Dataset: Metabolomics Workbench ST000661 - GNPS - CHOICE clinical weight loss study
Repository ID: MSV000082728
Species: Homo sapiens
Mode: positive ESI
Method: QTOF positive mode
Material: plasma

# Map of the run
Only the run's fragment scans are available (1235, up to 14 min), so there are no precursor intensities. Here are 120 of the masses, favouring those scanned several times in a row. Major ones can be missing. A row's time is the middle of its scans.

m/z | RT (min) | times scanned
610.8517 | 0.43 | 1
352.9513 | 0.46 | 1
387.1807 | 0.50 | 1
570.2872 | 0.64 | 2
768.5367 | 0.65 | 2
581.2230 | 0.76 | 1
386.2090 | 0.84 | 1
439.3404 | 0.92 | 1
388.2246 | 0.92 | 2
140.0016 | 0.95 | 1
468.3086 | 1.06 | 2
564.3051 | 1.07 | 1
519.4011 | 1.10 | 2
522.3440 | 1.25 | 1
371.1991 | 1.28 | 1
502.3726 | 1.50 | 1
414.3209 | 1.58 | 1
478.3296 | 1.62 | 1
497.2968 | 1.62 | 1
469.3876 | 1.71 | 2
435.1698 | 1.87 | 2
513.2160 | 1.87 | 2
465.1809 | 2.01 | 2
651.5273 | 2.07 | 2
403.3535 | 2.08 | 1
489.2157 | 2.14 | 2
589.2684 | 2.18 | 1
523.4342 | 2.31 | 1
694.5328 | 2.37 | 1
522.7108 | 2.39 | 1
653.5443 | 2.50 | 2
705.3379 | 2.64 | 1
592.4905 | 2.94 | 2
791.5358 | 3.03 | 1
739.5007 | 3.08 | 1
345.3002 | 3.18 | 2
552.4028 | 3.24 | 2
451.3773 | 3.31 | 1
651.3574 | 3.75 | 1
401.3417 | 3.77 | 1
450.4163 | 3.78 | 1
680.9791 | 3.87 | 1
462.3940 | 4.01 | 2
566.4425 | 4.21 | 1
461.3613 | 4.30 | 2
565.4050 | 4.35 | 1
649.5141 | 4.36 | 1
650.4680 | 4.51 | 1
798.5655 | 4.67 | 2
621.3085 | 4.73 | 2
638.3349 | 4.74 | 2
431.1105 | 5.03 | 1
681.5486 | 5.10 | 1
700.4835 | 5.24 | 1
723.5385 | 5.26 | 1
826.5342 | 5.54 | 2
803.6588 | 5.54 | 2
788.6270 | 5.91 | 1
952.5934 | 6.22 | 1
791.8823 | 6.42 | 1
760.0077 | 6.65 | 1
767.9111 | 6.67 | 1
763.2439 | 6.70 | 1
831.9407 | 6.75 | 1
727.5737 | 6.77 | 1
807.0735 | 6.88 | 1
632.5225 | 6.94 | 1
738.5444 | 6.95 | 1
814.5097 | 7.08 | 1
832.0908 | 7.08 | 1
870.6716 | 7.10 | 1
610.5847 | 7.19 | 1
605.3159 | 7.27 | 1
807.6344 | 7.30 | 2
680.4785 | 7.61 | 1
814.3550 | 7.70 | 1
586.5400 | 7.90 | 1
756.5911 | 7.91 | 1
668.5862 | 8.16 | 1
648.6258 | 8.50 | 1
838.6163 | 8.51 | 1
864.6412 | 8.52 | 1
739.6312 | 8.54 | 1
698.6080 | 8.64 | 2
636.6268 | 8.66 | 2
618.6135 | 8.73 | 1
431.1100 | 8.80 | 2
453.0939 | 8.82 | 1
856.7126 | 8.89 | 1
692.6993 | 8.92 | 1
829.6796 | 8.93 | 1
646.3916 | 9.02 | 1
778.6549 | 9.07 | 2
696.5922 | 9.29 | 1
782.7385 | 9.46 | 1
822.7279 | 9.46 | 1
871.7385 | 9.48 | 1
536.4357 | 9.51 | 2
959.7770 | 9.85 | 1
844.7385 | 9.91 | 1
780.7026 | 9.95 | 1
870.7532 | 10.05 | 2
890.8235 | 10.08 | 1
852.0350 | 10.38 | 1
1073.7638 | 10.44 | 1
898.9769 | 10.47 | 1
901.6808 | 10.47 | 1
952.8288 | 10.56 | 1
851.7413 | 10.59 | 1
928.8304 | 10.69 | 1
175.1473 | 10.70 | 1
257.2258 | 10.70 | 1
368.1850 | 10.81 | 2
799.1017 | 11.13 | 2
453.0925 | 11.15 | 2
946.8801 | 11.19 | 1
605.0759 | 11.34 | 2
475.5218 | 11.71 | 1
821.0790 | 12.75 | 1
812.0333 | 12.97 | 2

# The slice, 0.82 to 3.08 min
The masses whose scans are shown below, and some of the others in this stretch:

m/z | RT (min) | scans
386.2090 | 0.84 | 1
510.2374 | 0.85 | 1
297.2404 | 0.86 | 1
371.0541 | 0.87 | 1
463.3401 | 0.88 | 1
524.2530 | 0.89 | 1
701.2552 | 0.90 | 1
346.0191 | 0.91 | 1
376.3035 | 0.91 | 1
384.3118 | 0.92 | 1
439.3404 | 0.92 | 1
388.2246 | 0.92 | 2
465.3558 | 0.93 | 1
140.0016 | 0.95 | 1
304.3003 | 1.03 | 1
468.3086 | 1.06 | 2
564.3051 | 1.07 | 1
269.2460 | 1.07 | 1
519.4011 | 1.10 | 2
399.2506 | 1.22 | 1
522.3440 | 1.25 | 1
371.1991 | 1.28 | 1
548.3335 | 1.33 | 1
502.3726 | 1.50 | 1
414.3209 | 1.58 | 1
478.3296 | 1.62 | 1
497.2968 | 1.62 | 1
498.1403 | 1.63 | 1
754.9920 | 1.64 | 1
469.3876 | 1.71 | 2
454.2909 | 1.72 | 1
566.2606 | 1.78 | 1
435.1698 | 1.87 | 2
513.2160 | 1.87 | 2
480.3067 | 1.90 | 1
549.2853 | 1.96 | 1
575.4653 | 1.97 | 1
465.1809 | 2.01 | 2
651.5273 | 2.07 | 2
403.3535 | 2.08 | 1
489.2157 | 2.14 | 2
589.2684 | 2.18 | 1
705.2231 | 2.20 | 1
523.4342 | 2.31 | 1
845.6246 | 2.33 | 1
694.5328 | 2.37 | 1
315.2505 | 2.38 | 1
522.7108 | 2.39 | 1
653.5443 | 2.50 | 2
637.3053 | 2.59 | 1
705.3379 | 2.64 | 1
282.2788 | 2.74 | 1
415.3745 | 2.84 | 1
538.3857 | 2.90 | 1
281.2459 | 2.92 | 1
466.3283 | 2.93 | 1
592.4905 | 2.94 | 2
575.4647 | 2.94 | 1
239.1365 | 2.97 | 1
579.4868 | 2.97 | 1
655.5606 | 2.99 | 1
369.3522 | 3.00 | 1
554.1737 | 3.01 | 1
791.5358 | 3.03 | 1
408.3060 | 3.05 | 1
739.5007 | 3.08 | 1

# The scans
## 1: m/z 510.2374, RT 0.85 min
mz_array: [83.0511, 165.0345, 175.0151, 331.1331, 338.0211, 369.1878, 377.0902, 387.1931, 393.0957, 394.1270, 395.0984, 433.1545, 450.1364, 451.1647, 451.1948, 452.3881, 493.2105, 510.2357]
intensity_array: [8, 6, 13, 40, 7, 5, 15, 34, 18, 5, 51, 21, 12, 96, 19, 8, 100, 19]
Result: Losses from the precursor: NH3 to 493.2105, C3H9N to 451.1647. Ion C22H42NO8P2+, likely [M+NH4]+ of C22H38O8P2; structure open.

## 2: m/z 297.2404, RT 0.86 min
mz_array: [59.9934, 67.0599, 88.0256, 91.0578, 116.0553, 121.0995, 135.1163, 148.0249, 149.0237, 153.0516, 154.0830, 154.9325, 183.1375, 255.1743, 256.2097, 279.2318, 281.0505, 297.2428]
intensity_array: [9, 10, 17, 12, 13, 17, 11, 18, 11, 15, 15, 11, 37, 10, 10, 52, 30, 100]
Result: Ion formula C18H33O3+; adduct and structure open. This scan alone may not settle the call.

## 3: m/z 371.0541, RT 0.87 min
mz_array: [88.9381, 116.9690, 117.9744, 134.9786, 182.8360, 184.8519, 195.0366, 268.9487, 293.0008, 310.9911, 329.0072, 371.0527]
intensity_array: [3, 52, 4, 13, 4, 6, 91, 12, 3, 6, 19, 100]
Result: Likely metal adduct ion.

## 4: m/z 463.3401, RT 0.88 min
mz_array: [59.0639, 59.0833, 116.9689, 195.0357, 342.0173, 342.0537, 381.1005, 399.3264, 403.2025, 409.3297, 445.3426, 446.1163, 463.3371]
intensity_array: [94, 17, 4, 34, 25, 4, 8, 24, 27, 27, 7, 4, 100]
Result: Losses from the precursor: CH2O2 + H2O to 399.3264. Best ion formula, uncertain: C28H47O5+. This scan alone may not settle the call.

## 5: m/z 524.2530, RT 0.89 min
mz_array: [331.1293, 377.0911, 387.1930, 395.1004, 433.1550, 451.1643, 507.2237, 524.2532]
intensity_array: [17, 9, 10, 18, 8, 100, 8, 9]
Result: Formula: undetermined. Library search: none.

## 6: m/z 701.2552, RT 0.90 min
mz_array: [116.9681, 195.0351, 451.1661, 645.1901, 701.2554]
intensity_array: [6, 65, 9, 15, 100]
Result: Ion C42H36F3N4OS+; neutral C42H35F3N4OS, RDBE 26; structure open.

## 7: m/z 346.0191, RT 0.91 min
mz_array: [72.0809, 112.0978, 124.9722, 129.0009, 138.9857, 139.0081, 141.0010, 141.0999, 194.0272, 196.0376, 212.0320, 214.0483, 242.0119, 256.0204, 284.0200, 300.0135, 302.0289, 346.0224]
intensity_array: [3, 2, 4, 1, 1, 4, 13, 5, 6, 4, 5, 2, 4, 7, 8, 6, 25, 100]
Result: Losses from the precursor: CO2 to 302.0289, CH2O2 to 300.0135. Fragments with one fitting formula: 72.0809 C4H10N+. Formula: undetermined. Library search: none.

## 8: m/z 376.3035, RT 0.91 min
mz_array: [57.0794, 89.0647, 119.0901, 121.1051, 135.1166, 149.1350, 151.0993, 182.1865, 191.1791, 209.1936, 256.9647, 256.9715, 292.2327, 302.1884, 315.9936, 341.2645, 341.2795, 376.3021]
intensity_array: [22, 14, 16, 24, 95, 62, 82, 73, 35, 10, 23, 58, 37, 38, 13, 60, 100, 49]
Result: Best ion formula, uncertain: C20H42NO5+. This scan alone may not settle the call.

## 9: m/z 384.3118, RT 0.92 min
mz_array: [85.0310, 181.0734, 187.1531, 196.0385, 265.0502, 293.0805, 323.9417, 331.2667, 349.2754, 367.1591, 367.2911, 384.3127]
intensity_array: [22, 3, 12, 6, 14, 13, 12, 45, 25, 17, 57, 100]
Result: Losses from the precursor: H2O + NH3 to 349.2754. Best ion formula, uncertain: C22H42NO4+. This scan alone may not settle the call.

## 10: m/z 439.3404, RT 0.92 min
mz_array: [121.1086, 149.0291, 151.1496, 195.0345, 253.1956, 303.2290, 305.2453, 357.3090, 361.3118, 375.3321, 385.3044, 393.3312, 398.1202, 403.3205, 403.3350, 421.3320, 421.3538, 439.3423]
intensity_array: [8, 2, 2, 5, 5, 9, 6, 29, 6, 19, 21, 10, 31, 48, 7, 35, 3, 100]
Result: Losses from the precursor: H2O to 421.3320, 2 H2O to 403.3205. Formula: undetermined. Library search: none.

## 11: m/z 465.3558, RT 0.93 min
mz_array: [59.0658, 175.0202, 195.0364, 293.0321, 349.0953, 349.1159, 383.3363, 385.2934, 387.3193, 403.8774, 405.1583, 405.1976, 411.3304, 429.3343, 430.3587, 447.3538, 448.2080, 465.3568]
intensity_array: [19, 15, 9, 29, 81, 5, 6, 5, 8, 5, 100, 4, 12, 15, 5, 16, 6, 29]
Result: Losses from the precursor: 2 H2O to 429.3343. Best ion formula, uncertain: C28H49O5+. This scan alone may not settle the call. Some main peaks are unassigned, so the spectrum may be mixed.

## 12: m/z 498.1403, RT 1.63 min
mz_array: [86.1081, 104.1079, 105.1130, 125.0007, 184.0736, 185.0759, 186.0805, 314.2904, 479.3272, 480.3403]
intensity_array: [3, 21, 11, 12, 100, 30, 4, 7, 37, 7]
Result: Fragments with one fitting formula: 105.1130 C3H13N4+, 104.1079 C5H14NO+. Formula: undetermined. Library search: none.

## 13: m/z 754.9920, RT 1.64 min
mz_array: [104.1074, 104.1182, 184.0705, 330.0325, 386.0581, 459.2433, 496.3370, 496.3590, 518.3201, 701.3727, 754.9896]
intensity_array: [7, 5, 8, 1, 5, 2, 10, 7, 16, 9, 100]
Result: Fragments with one fitting formula: 104.1182 C4H14N3+, 104.1074 C5H14NO+. Formula: undetermined. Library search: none.

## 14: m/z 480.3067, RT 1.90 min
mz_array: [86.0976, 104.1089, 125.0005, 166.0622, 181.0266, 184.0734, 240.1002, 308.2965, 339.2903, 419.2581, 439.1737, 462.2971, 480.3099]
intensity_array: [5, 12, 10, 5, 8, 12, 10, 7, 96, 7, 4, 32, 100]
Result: Ion formula C23H47NO7P+; adduct and structure open. Class: Glycerophospholipids.

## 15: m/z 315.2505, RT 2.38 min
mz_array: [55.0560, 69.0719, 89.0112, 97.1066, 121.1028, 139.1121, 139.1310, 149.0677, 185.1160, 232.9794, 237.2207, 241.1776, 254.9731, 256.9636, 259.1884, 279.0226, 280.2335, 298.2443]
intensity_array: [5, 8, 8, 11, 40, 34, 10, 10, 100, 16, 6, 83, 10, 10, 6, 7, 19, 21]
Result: Ion formula C18H35O4+; adduct and structure open. This scan alone may not settle the call.

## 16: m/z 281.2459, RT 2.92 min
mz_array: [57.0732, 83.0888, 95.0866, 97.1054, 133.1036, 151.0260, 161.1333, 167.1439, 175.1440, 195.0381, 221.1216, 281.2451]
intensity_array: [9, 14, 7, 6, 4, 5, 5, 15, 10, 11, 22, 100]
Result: Formula: undetermined. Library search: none.

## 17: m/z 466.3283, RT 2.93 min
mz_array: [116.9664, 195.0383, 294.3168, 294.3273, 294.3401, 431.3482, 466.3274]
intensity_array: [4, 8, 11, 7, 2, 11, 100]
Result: Best ion formula, uncertain: C23H49NO6P+.

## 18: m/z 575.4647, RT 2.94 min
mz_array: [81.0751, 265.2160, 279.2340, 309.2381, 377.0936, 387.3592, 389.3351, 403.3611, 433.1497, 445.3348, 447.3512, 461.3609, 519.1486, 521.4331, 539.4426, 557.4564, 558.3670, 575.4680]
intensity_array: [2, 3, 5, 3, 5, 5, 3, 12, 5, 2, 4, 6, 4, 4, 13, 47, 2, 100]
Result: Losses from the precursor: H2O to 557.4564, 2 H2O to 539.4426. Best ion formula, uncertain: C36H63O5+. This scan alone may not settle the call.

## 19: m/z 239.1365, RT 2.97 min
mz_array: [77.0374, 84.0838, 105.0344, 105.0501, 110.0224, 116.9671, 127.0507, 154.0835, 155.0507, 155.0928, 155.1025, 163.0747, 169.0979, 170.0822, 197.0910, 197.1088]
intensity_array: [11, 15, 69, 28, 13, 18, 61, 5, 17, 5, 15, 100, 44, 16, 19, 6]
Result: Losses from the precursor: C3H6 to 197.0910. Formula: undetermined. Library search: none.

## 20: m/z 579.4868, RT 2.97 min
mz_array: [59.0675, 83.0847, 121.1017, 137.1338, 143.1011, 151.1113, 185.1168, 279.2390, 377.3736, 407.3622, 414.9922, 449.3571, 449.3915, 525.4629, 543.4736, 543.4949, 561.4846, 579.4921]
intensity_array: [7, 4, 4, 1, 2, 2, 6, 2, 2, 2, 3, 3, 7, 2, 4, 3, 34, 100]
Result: Fragments with one fitting formula: 121.1017 C9H13+, 83.0847 C6H11+. Formula: undetermined. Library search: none.

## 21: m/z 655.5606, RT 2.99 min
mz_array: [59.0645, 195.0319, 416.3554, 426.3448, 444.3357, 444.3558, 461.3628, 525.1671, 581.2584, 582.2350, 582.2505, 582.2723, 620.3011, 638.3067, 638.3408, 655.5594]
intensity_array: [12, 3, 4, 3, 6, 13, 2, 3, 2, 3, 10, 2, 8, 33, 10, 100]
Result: Best ion formula, uncertain: C38H75N2O6+. Another ion of the same compound would help confirm this.

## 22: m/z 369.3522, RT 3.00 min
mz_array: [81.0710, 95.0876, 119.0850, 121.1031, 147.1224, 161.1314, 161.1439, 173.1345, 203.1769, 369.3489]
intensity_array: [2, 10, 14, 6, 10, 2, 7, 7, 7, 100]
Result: Ion formula C27H45+; adduct and structure open. This scan alone may not settle the call.

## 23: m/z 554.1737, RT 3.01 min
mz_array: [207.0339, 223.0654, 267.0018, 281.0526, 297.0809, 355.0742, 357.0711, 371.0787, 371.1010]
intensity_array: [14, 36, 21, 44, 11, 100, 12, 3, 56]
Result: Likely siloxane background ion.

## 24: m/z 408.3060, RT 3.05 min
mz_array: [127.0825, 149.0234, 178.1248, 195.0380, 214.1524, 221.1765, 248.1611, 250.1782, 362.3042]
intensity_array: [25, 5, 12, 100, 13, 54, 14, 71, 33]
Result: Best ion formula, uncertain: C22H43NNaO4+. This scan alone may not settle the call.

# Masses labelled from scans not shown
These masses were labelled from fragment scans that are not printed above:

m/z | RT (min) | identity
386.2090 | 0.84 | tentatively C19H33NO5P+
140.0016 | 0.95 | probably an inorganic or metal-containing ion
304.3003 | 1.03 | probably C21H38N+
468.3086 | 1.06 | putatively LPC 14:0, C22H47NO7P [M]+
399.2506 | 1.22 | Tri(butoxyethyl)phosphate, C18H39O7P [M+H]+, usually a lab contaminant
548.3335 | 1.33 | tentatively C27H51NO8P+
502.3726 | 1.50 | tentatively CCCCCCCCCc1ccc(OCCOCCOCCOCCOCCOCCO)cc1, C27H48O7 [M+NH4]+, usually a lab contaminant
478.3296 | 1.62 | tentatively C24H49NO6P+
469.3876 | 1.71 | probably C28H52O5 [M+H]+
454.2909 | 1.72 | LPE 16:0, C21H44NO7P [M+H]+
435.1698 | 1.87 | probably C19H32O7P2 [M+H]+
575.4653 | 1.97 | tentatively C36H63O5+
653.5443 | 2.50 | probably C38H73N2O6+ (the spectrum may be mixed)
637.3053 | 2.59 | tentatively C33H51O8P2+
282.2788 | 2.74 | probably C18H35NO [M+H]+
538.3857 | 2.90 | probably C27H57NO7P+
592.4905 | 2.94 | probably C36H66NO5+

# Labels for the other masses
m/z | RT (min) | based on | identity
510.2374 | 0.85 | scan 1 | probably C22H38O8P2 [M+NH4]+
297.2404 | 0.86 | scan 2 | probably C18H33O3+
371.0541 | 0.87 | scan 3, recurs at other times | probably a metal adduct ion (perhaps background, or a peak's tail)
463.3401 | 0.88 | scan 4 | tentatively C28H47O5+
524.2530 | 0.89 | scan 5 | unassigned
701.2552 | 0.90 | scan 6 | C42H36F3N4OS+
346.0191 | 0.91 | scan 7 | unassigned
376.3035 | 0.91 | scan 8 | tentatively C20H42NO5+
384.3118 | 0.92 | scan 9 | tentatively C22H42NO4+
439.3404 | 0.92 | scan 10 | unassigned
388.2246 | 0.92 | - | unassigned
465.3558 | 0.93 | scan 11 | tentatively C28H49O5+ (the spectrum may be mixed)
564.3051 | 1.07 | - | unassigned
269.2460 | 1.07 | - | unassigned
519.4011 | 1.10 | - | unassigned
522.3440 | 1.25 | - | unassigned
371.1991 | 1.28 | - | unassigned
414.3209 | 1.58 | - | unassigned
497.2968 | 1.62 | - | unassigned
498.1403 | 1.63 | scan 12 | unassigned
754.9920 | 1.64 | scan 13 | unassigned
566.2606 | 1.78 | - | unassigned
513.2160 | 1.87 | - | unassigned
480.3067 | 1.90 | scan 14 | C23H47NO7P+
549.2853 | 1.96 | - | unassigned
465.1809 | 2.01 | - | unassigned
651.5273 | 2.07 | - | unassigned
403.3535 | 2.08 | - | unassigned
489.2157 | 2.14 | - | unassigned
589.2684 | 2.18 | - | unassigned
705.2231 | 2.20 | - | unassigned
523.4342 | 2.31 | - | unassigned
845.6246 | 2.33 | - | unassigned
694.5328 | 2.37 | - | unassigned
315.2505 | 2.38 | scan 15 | probably C18H35O4+
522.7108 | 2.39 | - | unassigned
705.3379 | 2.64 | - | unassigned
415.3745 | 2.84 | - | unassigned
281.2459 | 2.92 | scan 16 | unassigned
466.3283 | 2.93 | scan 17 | tentatively C23H49NO6P+
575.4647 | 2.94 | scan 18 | tentatively C36H63O5+
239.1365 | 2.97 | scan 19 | unassigned
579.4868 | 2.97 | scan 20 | unassigned
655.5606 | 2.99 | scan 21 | tentatively C38H75N2O6+
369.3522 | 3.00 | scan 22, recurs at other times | probably C27H45+ (perhaps background, or a peak's tail)
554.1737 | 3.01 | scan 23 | probably a siloxane background ion
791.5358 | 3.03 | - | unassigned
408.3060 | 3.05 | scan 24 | tentatively C22H43NNaO4+
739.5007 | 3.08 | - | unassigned